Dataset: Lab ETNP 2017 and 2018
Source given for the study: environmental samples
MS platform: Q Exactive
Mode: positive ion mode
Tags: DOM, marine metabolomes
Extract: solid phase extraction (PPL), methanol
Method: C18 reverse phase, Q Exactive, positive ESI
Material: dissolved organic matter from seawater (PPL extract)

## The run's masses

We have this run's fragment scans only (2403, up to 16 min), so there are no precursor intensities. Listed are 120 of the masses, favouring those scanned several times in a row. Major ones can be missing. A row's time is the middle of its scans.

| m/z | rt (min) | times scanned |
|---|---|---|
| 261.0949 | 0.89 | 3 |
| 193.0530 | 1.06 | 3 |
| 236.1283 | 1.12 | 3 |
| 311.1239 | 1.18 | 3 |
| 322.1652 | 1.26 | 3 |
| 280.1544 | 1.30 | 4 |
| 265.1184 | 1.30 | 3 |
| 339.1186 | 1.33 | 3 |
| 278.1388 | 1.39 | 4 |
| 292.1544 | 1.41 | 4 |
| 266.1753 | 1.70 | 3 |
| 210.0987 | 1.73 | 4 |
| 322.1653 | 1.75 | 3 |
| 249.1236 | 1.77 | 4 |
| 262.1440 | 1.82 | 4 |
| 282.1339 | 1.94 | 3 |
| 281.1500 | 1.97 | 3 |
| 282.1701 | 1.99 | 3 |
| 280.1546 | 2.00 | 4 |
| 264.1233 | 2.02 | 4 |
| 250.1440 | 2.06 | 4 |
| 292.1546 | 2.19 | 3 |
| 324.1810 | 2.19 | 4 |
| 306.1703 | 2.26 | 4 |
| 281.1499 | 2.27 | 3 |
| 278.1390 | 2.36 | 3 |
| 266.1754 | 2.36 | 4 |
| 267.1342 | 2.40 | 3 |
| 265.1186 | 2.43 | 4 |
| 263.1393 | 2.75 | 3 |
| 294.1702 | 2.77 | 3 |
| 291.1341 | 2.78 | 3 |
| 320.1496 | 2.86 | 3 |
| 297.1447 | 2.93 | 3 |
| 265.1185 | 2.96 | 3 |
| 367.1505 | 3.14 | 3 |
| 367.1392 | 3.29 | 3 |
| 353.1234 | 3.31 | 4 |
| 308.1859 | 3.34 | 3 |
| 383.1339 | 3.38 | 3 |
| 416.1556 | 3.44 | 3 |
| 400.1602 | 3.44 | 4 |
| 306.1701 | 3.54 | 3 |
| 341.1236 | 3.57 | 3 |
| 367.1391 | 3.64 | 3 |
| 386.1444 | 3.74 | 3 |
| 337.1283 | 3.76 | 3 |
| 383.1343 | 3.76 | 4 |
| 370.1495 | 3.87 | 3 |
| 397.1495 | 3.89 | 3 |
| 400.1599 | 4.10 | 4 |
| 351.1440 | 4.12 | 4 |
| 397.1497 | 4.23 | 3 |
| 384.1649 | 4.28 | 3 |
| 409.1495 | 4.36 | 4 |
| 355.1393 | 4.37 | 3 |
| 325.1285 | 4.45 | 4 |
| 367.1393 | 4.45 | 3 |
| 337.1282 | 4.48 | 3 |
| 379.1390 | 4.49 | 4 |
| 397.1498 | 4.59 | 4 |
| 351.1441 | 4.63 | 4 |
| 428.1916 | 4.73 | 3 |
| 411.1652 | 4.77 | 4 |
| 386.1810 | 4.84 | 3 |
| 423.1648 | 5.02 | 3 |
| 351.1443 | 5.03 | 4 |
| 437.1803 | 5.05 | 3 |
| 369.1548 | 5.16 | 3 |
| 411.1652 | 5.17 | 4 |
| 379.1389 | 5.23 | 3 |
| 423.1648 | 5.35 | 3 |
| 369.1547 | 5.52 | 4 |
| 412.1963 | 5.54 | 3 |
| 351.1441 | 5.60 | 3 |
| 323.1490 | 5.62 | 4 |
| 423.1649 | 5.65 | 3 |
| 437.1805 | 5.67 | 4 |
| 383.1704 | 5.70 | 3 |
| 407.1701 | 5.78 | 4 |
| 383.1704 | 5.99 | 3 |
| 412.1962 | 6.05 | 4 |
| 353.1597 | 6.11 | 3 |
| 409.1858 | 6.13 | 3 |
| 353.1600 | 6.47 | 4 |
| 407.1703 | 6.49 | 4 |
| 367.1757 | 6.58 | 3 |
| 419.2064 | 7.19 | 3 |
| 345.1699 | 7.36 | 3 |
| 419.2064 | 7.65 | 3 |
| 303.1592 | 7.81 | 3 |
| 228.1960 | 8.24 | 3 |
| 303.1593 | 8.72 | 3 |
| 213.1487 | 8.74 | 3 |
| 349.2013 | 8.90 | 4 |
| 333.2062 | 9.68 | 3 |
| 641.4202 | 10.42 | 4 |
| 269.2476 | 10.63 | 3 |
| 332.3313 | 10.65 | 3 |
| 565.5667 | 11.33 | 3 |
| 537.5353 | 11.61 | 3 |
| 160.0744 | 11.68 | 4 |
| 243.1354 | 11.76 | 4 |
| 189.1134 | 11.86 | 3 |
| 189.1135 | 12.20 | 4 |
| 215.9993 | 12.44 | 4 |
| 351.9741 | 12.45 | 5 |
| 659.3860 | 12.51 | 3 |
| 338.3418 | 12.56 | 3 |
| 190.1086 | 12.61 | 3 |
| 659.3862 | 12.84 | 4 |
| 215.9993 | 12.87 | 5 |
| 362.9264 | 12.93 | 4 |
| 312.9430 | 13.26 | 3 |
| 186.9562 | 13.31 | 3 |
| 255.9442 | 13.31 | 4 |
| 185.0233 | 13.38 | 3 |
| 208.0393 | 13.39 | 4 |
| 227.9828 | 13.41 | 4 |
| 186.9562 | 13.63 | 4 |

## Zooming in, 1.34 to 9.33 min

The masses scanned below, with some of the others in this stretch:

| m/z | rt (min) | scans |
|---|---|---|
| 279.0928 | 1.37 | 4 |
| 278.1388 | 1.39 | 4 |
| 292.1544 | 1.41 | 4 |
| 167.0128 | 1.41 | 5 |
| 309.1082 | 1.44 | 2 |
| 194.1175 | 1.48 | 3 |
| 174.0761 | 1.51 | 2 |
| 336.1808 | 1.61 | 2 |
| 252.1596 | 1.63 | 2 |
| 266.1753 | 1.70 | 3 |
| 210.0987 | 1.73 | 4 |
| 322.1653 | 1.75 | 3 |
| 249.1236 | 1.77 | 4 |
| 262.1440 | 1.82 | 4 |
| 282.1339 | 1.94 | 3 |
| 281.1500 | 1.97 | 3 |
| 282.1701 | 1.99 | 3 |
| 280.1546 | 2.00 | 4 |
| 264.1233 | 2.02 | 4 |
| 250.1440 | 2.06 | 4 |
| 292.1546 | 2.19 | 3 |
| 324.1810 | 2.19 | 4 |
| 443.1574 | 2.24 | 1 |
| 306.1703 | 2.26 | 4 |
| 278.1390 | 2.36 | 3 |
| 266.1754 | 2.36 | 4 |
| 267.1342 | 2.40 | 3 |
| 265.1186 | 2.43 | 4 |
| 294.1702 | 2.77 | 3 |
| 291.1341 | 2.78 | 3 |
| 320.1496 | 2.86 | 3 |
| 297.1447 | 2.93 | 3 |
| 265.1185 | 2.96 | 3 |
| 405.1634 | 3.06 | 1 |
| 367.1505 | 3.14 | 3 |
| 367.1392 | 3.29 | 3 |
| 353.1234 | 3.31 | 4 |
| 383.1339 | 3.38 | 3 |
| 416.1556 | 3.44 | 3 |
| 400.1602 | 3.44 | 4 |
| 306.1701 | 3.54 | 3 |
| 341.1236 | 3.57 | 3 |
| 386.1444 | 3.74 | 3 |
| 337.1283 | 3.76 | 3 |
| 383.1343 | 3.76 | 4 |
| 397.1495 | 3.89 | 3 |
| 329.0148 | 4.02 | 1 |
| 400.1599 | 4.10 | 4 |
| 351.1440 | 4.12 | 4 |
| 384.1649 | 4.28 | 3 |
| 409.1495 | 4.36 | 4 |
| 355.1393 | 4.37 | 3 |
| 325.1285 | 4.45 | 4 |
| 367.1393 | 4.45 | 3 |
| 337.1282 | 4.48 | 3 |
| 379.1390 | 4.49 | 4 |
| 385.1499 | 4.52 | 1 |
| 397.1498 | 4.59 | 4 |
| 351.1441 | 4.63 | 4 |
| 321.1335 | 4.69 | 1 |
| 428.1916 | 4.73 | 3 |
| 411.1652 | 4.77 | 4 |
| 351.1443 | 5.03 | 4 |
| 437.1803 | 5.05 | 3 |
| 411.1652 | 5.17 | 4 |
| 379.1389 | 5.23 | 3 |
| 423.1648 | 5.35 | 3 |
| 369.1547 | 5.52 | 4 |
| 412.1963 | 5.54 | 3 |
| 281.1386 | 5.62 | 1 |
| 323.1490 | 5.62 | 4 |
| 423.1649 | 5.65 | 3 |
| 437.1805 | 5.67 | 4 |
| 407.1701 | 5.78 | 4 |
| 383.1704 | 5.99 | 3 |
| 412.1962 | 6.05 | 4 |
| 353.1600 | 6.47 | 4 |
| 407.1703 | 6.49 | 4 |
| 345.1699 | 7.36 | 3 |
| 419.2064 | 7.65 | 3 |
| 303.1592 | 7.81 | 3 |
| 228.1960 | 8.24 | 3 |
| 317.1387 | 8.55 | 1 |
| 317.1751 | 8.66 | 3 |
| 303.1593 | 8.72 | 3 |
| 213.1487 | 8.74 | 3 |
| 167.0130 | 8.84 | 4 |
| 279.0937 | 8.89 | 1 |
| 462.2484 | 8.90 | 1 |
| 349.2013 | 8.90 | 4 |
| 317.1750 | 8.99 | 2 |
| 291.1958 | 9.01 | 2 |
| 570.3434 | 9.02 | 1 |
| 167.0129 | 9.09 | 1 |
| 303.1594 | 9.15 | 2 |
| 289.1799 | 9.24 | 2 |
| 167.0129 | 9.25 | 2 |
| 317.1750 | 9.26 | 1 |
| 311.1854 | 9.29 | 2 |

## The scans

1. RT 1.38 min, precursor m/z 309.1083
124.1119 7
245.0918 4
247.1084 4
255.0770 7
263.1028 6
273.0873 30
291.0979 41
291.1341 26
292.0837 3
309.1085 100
Ion C14H17N2O6+, likely [M+H]+ of C14H16N2O6; structure open.
Fragment ions: 124.1119 C8H14N+ (loss of C6H3NO6) | 245.0918 C13H13N2O3+ (loss of CH2O2 + H2O) | 247.1084 C13H15N2O3+ (loss of CH2O3) | 255.0770 C14H11N2O3+ (loss of 3 H2O) | 263.1028 C13H15N2O4+ (loss of CH2O2) | 273.0873 C14H13N2O4+ (loss of 2 H2O) | 291.0979 C14H15N2O5+ (loss of H2O) | 309.1085 C14H17N2O6+ (precursor)

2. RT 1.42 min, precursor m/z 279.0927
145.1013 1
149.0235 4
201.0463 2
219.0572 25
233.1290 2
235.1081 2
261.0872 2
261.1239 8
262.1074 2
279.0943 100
Best ion formula, uncertain: C18H16OP+.

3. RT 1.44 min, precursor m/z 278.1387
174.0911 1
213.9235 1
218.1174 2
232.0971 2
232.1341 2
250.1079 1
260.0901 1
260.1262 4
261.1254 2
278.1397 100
Ion C15H20NO4+, likely [M+H]+ of C15H19NO4; structure open.
Fragment ions: 174.0911 C11H12NO+ (loss of C4H8O3) | 218.1174 C13H16NO2+ (loss of C2H4O2) | 232.0971 C13H14NO3+ (loss of C2H6O) | 232.1341 C14H18NO2+ (loss of CH2O2) | 250.1079 C13H16NO4+ (loss of C2H4) | 278.1397 C15H20NO4+ (precursor)

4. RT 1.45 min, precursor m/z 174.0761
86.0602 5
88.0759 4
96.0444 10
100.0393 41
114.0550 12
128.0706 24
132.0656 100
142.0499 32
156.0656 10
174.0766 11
Ion C7H12NO4+, likely [M+H]+ of C7H11NO4; structure open.
Fragment ions: 86.0602 C4H8NO+ (loss of C3H4O3) | 88.0759 C4H10NO+ (loss of C3H2O3) | 96.0444 C5H6NO+ (loss of C2H6O3) | 100.0393 C4H6NO2+ (loss of C3H6O2) | 114.0550 C5H8NO2+ (loss of C2H4O2) | 128.0706 C6H10NO2+ (loss of CH2O2) | 132.0656 C5H10NO3+ (loss of C2H2O) | 142.0499 C6H8NO3+ (loss of CH4O) | 156.0656 C7H10NO3+ (loss of H2O) | 174.0766 C7H12NO4+ (precursor)

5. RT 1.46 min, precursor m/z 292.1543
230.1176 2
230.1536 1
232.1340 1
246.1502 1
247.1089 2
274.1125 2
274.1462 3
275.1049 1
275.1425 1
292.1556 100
Ion C16H22NO4+, likely [M+H]+ of C16H21NO4; structure open.
Candidates for C16H21NO4 [M+H]+, with the chance of each: 4-cyano-4-(3,4-dimethoxyphenyl)-5-methylhexanoic acid, COc1ccc(C(C#N)(CCC(=O)O)C(C)C)cc1OC (0.10) | something else (0.90)
Fragment ions: 230.1176 C14H16NO2+ (loss of C2H6O2) | 230.1536 C15H20NO+ (loss of CH2O3) | 232.1340 C14H18NO2+ (loss of C2H4O2) | 292.1556 C16H22NO4+ (precursor)

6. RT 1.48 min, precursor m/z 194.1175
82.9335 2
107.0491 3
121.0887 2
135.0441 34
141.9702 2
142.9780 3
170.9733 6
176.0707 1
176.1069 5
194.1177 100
Ion C11H16NO2+, likely [M+H]+ of C11H15NO2; structure open.
Candidates for C11H15NO2 [M+H]+, with the chance of each: 2-phenyl-2-(propylamino)acetic acid, CCCNC(C(=O)O)c1ccccc1 (0.13) | 2-phenyl-2-(trimethylazaniumyl)acetate, C[N+](C)(C)C(C(=O)[O-])c1ccccc1 (0.07) | something else (0.80)
Fragment ions: 107.0491 C7H7O+ (loss of C4H9NO) | 135.0441 C8H7O2+ (loss of C3H9N) | 176.1069 C11H14NO+ (loss of H2O) | 194.1177 C11H16NO2+ (precursor)

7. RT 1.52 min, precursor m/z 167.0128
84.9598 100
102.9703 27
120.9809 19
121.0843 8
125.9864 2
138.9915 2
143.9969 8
Reads as inorganic or metal-containing ion.

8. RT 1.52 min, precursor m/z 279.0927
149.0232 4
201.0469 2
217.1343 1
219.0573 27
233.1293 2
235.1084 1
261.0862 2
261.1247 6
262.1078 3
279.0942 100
Best ion formula, uncertain: C18H16OP+.

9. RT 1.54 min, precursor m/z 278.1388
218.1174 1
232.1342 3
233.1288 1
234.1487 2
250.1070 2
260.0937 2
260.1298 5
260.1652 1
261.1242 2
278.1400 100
Ion formula C15H20NO4+; adduct and structure open.
Fragment ions: 218.1174 C13H16NO2+ (loss of C2H4O2) | 232.1342 C14H18NO2+ (loss of CH2O2) | 234.1487 C14H20NO2+ (loss of CO2) | 250.1070 C13H16NO4+ (loss of C2H4) | 278.1400 C15H20NO4+ (precursor)

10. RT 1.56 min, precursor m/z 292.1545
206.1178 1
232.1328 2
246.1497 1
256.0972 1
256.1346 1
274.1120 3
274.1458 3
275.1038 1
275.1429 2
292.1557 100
Ion C16H22NO4+, likely [M+H]+ of C16H21NO4; structure open.

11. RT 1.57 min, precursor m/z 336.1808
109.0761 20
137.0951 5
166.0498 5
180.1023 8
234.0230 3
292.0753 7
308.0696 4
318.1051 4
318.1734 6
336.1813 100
Best ion formula, uncertain: C18H26NO5+. This scan alone may not settle the call.

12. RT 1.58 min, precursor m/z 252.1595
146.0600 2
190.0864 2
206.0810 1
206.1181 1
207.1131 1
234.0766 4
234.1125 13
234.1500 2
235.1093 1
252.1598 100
Best ion formula, uncertain: C14H22NO3+.

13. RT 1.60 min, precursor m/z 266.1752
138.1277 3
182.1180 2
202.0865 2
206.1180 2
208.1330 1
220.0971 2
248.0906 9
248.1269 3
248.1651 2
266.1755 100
Ion formula C15H24NO3+; adduct and structure open. This scan alone may not settle the call.

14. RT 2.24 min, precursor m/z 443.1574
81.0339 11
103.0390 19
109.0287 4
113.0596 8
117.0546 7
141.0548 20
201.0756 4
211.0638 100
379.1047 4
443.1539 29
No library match. No confident formula. By mass alone: 141.0548 C7H9O3+, 117.0546 C5H9O3+, 113.0596 C6H9O2+, 103.0390 C4H7O3+, 81.0339 C5H5O+.

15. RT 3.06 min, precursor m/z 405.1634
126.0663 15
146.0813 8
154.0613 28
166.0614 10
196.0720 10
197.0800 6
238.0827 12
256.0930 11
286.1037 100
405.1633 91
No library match. No confident formula. By mass alone: 154.0613 C6H8N3O2+, 146.0813 C6H12NO3+, 126.0663 C5H8N3O+.

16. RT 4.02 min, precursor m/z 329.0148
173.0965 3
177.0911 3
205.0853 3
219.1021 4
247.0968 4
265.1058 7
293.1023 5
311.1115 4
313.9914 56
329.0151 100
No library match. Tentative formulas, best first: C13H13O6S2+, score 0.20.

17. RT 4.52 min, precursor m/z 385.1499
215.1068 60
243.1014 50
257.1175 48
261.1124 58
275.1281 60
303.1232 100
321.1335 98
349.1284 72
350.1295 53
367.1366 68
Best ion formula, uncertain: C18H25O9+.
Fragment ions: 215.1068 C14H15O2+ (loss of C4H10O7) | 243.1014 C15H15O3+ | 257.1175 C16H17O3+ | 261.1124 C15H17O4+ (loss of C3H8O5) | 275.1281 C16H19O4+ (loss of C2H6O5) | 303.1232 C17H19O5+ | 321.1335 C17H21O6+ (loss of CH2O2 + H2O) | 349.1284 C18H21O7+ (loss of 2 H2O)

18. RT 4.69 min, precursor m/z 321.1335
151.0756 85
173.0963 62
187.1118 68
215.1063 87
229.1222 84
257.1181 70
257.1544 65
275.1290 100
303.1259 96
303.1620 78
Ion formula C17H21O6+; adduct and structure open.
Fragment ions: 151.0756 C9H11O2+ (loss of C8H10O4) | 173.0963 C12H13O+ (loss of C5H8O5) | 187.1118 C13H15O+ (loss of C4H6O5) | 215.1063 C14H15O2+ (loss of C3H6O4) | 229.1222 C15H17O2+ (loss of C2H4O4) | 257.1181 C16H17O3+ (loss of CH2O2 + H2O) | 275.1290 C16H19O4+ (loss of CH2O2)

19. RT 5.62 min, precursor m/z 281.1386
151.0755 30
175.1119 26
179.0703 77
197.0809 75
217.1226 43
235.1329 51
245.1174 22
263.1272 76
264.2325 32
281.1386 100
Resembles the [M+H]+ spectrum of Terrecyclic Acid (C=C1C(=O)CC2C3CCC(C(=O)O)C12CC3(C)C, m/z 249.1485); the precursor differs by +O2. So [M+H]+ of C15H20O5. The scaffold is a hypothesis.
Fragment ions: 151.0755 C9H11O2+ (loss of C6H10O3) | 175.1119 C12H15O+ (loss of C3H6O4) | 179.0703 C10H11O3+ (loss of C5H10O2) | 197.0809 C10H13O4+ (loss of C5H8O) | 217.1226 C14H17O2+ (loss of CH2O2 + H2O) | 235.1329 C14H19O3+ (loss of CH2O2) | 245.1174 C15H17O3+ (loss of 2 H2O) | 263.1272 C15H19O4+ (loss of H2O) | 281.1386 C15H21O5+ (precursor)

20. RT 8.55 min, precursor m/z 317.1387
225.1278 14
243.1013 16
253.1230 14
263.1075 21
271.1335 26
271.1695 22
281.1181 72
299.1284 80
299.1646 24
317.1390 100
Ion formula C18H21O5+; adduct and structure open.
Fragment ions: 225.1278 C16H17O+ (loss of C2H4O4) | 243.1013 C15H15O3+ (loss of C3H6O2) | 253.1230 C17H17O2+ (loss of CH2O2 + H2O) | 263.1075 C18H15O2+ (loss of 3 H2O) | 271.1335 C17H19O3+ (loss of CH2O2) | 281.1181 C18H17O3+ (loss of 2 H2O) | 299.1284 C18H19O4+ (loss of H2O) | 317.1390 C18H21O5+ (precursor)

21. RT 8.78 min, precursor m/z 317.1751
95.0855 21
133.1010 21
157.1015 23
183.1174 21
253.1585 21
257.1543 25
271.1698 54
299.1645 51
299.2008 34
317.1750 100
Ion C19H25O4+, likely [M+H]+ of C19H24O4; structure open.
Fragment ions: 95.0855 C7H11+ | 133.1010 C10H13+ (loss of C9H12O4) | 157.1015 C12H13+ (loss of C7H12O4) | 183.1174 C14H15+ (loss of C5H10O4) | 253.1585 C18H21O+ (loss of CH2O2 + H2O) | 257.1543 C17H21O2+ (loss of C2H4O2) | 271.1698 C18H23O2+ (loss of CH2O2) | 299.1645 C19H23O3+ (loss of H2O) | 317.1750 C19H25O4+ (precursor)

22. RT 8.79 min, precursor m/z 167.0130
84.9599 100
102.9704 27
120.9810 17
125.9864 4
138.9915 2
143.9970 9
Reads as inorganic or metal-containing ion.

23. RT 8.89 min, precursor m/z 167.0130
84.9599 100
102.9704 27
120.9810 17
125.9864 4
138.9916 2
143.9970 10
Reads as inorganic or metal-containing ion.

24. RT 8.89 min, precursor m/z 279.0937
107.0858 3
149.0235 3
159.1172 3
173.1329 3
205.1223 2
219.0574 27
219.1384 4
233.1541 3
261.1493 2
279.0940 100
Best ion formula, uncertain: C18H16OP+. This scan alone may not settle the call.

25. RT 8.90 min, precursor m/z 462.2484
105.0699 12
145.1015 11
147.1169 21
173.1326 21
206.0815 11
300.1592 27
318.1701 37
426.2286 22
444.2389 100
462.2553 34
Ion C25H36NO7+, likely [M+H]+ of C25H35NO7; structure open.
Fragment ions: 105.0699 C8H9+ | 147.1169 C11H15+ | 173.1326 C13H17+ | 206.0815 C11H12NO3+ | 300.1592 C18H22NO3+ (loss of C7H14O4) | 318.1701 C18H24NO4+ (loss of C7H12O3) | 426.2286 C25H32NO5+ (loss of 2 H2O) | 444.2389 C25H34NO6+ (loss of H2O)

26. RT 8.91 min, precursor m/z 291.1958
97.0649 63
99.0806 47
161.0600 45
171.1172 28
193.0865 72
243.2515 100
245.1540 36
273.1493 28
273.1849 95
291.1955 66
Ion formula C18H27O3+; adduct and structure open.
Fragment ions: 97.0649 C6H9O+ (loss of C12H18O2) | 99.0806 C6H11O+ (loss of C12H16O2) | 161.0600 C10H9O2+ (loss of C8H18O) | 171.1172 C13H15+ (loss of C5H12O3) | 193.0865 C11H13O3+ (loss of C7H14) | 245.1540 C16H21O2+ (loss of C2H6O) | 273.1849 C18H25O2+ (loss of H2O) | 291.1955 C18H27O3+ (precursor)

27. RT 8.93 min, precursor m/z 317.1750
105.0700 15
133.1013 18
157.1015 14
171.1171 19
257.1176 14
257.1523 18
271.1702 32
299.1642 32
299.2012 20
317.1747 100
Ion C19H25O4+, likely [M+H]+ of C19H24O4; structure open.
Fragment ions: 105.0700 C8H9+ | 133.1013 C10H13+ (loss of C9H12O4) | 157.1015 C12H13+ (loss of C7H12O4) | 171.1171 C13H15+ (loss of C6H10O4) | 257.1176 C16H17O3+ (loss of C3H8O) | 271.1702 C18H23O2+ (loss of CH2O2) | 299.1642 C19H23O3+ (loss of H2O) | 317.1747 C19H25O4+ (precursor)

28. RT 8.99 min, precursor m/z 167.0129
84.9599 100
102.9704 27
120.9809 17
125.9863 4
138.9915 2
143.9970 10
Reads as inorganic or metal-containing ion.

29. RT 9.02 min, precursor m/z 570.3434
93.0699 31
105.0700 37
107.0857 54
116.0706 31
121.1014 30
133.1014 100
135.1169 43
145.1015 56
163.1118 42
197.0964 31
Best ion formula, uncertain: C33H48NO7+.
Fragment ions: 93.0699 C7H9+ | 105.0700 C8H9+ | 107.0857 C8H11+ | 116.0706 C5H10NO2+ | 121.1014 C9H13+ | 133.1014 C10H13+ | 135.1169 C10H15+ | 163.1118 C11H15O+ | 197.0964 C14H13O+

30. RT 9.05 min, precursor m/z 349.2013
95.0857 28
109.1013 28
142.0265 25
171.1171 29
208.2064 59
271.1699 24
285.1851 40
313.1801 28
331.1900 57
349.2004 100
Ion formula C20H29O5+; adduct and structure open.
Fragment ions: 95.0857 C7H11+ | 109.1013 C8H13+ | 142.0265 C6H6O4+• | 171.1171 C13H15+ (loss of C7H14O5) | 271.1699 C18H23O2+ (loss of C2H6O3) | 285.1851 C19H25O2+ (loss of CH2O2 + H2O) | 313.1801 C20H25O3+ (loss of 2 H2O) | 331.1900 C20H27O4+ (loss of H2O) | 349.2004 C20H29O5+ (precursor)

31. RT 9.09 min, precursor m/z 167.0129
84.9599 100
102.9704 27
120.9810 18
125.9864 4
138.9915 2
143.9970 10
Reads as inorganic or metal-containing ion.

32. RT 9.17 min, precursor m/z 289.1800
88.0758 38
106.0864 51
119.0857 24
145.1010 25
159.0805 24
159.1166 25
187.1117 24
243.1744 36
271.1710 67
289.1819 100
Ion formula C18H25O3+; adduct and structure open.
Fragment ions: 119.0857 C9H11+ (loss of C9H14O3) | 159.0805 C11H11O+ (loss of C7H14O2) | 159.1166 C12H15+ (loss of C6H10O3) | 187.1117 C13H15O+ (loss of C5H10O2) | 243.1744 C17H23O+ (loss of CH2O2) | 289.1819 C18H25O3+ (precursor)

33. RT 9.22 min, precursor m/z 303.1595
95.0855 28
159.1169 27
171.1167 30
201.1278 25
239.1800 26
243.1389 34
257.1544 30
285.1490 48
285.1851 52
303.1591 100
Ion formula C18H23O4+; adduct and structure open.
Fragment ions: 95.0855 C7H11+ | 159.1169 C12H15+ (loss of C6H8O4) | 171.1167 C13H15+ (loss of C5H8O4) | 201.1278 C14H17O+ (loss of C4H6O3) | 243.1389 C16H19O2+ (loss of C2H4O2) | 257.1544 C17H21O2+ (loss of CH2O2) | 285.1490 C18H21O3+ (loss of H2O) | 303.1591 C18H23O4+ (precursor)

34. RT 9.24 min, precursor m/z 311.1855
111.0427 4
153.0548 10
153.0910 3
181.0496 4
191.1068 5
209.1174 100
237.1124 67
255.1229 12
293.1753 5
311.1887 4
Ion C17H27O5+, likely [M+H]+ of C17H26O5; structure open.
Fragment ions: 153.0548 C8H9O3+ (loss of C9H18O2) | 181.0496 C9H9O4+ (loss of C8H18O) | 191.1068 C12H15O2+ (loss of C5H12O3) | 209.1174 C12H17O3+ (loss of C5H10O2) | 237.1124 C13H17O4+ (loss of C4H10O) | 255.1229 C13H19O5+ (loss of C4H8) | 293.1753 C17H25O4+ (loss of H2O) | 311.1887 C17H27O5+ (precursor)

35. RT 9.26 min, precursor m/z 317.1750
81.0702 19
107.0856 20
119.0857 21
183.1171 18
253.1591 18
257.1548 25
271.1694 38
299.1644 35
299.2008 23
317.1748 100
Ion C19H25O4+, likely [M+H]+ of C19H24O4; structure open.
Fragment ions: 81.0702 C6H9+ | 107.0856 C8H11+ | 119.0857 C9H11+ (loss of C10H14O4) | 183.1171 C14H15+ (loss of C5H10O4) | 253.1591 C18H21O+ (loss of CH2O2 + H2O) | 257.1548 C17H21O2+ (loss of C2H4O2) | 271.1694 C18H23O2+ (loss of CH2O2) | 299.1644 C19H23O3+ (loss of H2O) | 317.1748 C19H25O4+ (precursor)

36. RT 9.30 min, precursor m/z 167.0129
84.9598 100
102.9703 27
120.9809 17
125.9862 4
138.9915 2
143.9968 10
Reads as inorganic or metal-containing ion.

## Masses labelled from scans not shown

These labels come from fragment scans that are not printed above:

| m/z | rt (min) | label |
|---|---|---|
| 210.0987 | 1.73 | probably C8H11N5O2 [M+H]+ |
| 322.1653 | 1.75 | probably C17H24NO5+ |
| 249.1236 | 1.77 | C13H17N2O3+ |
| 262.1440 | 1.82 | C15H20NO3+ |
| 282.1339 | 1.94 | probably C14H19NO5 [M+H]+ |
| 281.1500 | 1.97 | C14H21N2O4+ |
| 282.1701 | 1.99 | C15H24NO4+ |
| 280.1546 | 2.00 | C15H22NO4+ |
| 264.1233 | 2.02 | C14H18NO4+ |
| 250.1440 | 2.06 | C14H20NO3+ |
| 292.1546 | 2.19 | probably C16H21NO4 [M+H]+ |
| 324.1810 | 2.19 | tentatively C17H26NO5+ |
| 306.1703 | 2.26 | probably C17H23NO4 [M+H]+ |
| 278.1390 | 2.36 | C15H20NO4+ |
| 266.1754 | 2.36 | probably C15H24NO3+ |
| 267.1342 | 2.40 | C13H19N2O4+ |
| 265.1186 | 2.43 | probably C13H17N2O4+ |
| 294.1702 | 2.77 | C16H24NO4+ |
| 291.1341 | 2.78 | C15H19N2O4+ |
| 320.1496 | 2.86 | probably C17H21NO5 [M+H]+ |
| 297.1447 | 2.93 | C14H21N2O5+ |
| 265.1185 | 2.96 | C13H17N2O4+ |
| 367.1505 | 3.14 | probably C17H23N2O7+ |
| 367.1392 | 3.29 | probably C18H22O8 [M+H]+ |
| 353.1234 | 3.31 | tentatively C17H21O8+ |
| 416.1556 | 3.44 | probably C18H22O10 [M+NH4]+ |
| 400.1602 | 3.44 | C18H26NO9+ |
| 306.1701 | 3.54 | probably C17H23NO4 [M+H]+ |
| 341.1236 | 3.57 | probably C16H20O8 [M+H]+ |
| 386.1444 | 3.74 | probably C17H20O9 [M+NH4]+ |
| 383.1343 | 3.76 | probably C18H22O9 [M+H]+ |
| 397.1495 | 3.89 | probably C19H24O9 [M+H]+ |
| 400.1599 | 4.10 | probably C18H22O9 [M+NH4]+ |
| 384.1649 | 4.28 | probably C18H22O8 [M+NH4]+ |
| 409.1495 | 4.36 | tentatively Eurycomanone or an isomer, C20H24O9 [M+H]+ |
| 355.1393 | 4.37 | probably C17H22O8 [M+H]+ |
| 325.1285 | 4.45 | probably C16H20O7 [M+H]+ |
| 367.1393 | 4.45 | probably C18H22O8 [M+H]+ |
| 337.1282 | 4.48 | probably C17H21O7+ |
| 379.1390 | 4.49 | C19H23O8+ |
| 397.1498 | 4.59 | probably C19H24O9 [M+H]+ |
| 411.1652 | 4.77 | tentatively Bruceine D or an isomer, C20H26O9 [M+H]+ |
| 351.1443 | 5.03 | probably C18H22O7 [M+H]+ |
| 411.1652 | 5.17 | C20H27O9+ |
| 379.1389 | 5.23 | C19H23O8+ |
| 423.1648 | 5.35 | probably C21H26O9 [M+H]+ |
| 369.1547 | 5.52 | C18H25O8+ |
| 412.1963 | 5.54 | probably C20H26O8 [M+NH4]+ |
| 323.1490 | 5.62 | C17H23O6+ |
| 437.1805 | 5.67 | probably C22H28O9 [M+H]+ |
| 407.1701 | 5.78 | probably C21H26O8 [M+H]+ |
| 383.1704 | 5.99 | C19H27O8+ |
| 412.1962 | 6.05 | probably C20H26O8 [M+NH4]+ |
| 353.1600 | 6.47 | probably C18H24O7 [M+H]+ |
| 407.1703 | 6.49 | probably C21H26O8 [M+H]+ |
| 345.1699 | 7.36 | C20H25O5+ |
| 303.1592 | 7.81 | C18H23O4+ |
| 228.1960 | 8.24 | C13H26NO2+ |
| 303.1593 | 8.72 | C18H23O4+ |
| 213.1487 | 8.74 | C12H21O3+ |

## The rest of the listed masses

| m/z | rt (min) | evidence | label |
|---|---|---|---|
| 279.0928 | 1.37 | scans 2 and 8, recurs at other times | tentatively C18H16OP+ (perhaps background, or a peak's tail) |
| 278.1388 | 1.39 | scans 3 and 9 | probably C15H19NO4 [M+H]+ |
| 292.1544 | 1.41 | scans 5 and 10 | probably C16H21NO4 [M+H]+ |
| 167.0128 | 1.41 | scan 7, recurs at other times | probably an inorganic or metal-containing ion (perhaps background, or a peak's tail) |
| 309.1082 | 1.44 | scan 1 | probably C14H16N2O6 [M+H]+ |
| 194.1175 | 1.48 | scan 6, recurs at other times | probably C11H15NO2 [M+H]+ (perhaps background, or a peak's tail) |
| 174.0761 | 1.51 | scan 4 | probably C7H11NO4 [M+H]+ |
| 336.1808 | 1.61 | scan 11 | tentatively C18H26NO5+ |
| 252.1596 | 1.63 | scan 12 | tentatively C14H22NO3+ |
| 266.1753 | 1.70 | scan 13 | probably C15H24NO3+ |
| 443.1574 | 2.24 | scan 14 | unlabelled |
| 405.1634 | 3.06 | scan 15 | unlabelled |
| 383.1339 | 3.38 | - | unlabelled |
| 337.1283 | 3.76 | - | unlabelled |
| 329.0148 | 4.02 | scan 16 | unlabelled |
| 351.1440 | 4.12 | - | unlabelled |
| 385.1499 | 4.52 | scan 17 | tentatively C18H25O9+ |
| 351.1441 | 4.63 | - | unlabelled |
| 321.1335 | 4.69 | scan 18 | C17H21O6+ |
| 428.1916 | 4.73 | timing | probably [M+NH4]+ of the molecule that gives 411.1652 (tentatively Bruceine D or an isomer) |
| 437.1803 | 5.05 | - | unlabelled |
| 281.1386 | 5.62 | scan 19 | probably C15H20O5 [M+H]+ |
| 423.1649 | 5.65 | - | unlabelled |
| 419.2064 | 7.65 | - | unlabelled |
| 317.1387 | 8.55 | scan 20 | C18H21O5+ |
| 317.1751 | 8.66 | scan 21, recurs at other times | probably C19H24O4 [M+H]+ (perhaps background, or a peak's tail) |
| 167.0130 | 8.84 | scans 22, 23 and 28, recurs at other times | probably an inorganic or metal-containing ion (perhaps background, or a peak's tail) |
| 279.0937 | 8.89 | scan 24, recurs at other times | tentatively C18H16OP+ (perhaps background, or a peak's tail) |
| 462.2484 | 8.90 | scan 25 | probably C25H35NO7 [M+H]+ |
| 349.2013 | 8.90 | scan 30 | C20H29O5+ |
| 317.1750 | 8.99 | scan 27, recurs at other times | probably C19H24O4 [M+H]+ (perhaps background, or a peak's tail) |
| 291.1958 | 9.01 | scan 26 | C18H27O3+ |
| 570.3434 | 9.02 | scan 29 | tentatively C33H48NO7+ |
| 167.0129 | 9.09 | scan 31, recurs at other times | probably an inorganic or metal-containing ion (perhaps background, or a peak's tail) |
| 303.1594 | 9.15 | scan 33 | C18H23O4+ |
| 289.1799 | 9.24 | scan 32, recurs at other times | C18H25O3+ (perhaps background, or a peak's tail) |
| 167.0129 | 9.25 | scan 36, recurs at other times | probably an inorganic or metal-containing ion (perhaps background, or a peak's tail) |
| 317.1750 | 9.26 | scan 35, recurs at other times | probably C19H24O4 [M+H]+ (perhaps background, or a peak's tail) |
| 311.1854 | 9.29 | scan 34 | probably C17H26O5 [M+H]+ |

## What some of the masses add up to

- At 4.77 min, 2 masses probably come from one molecule, tentatively Bruceine D or an isomer (C20H26O9): 411.1652 [M+H]+ and 428.1916 [M+NH4]+.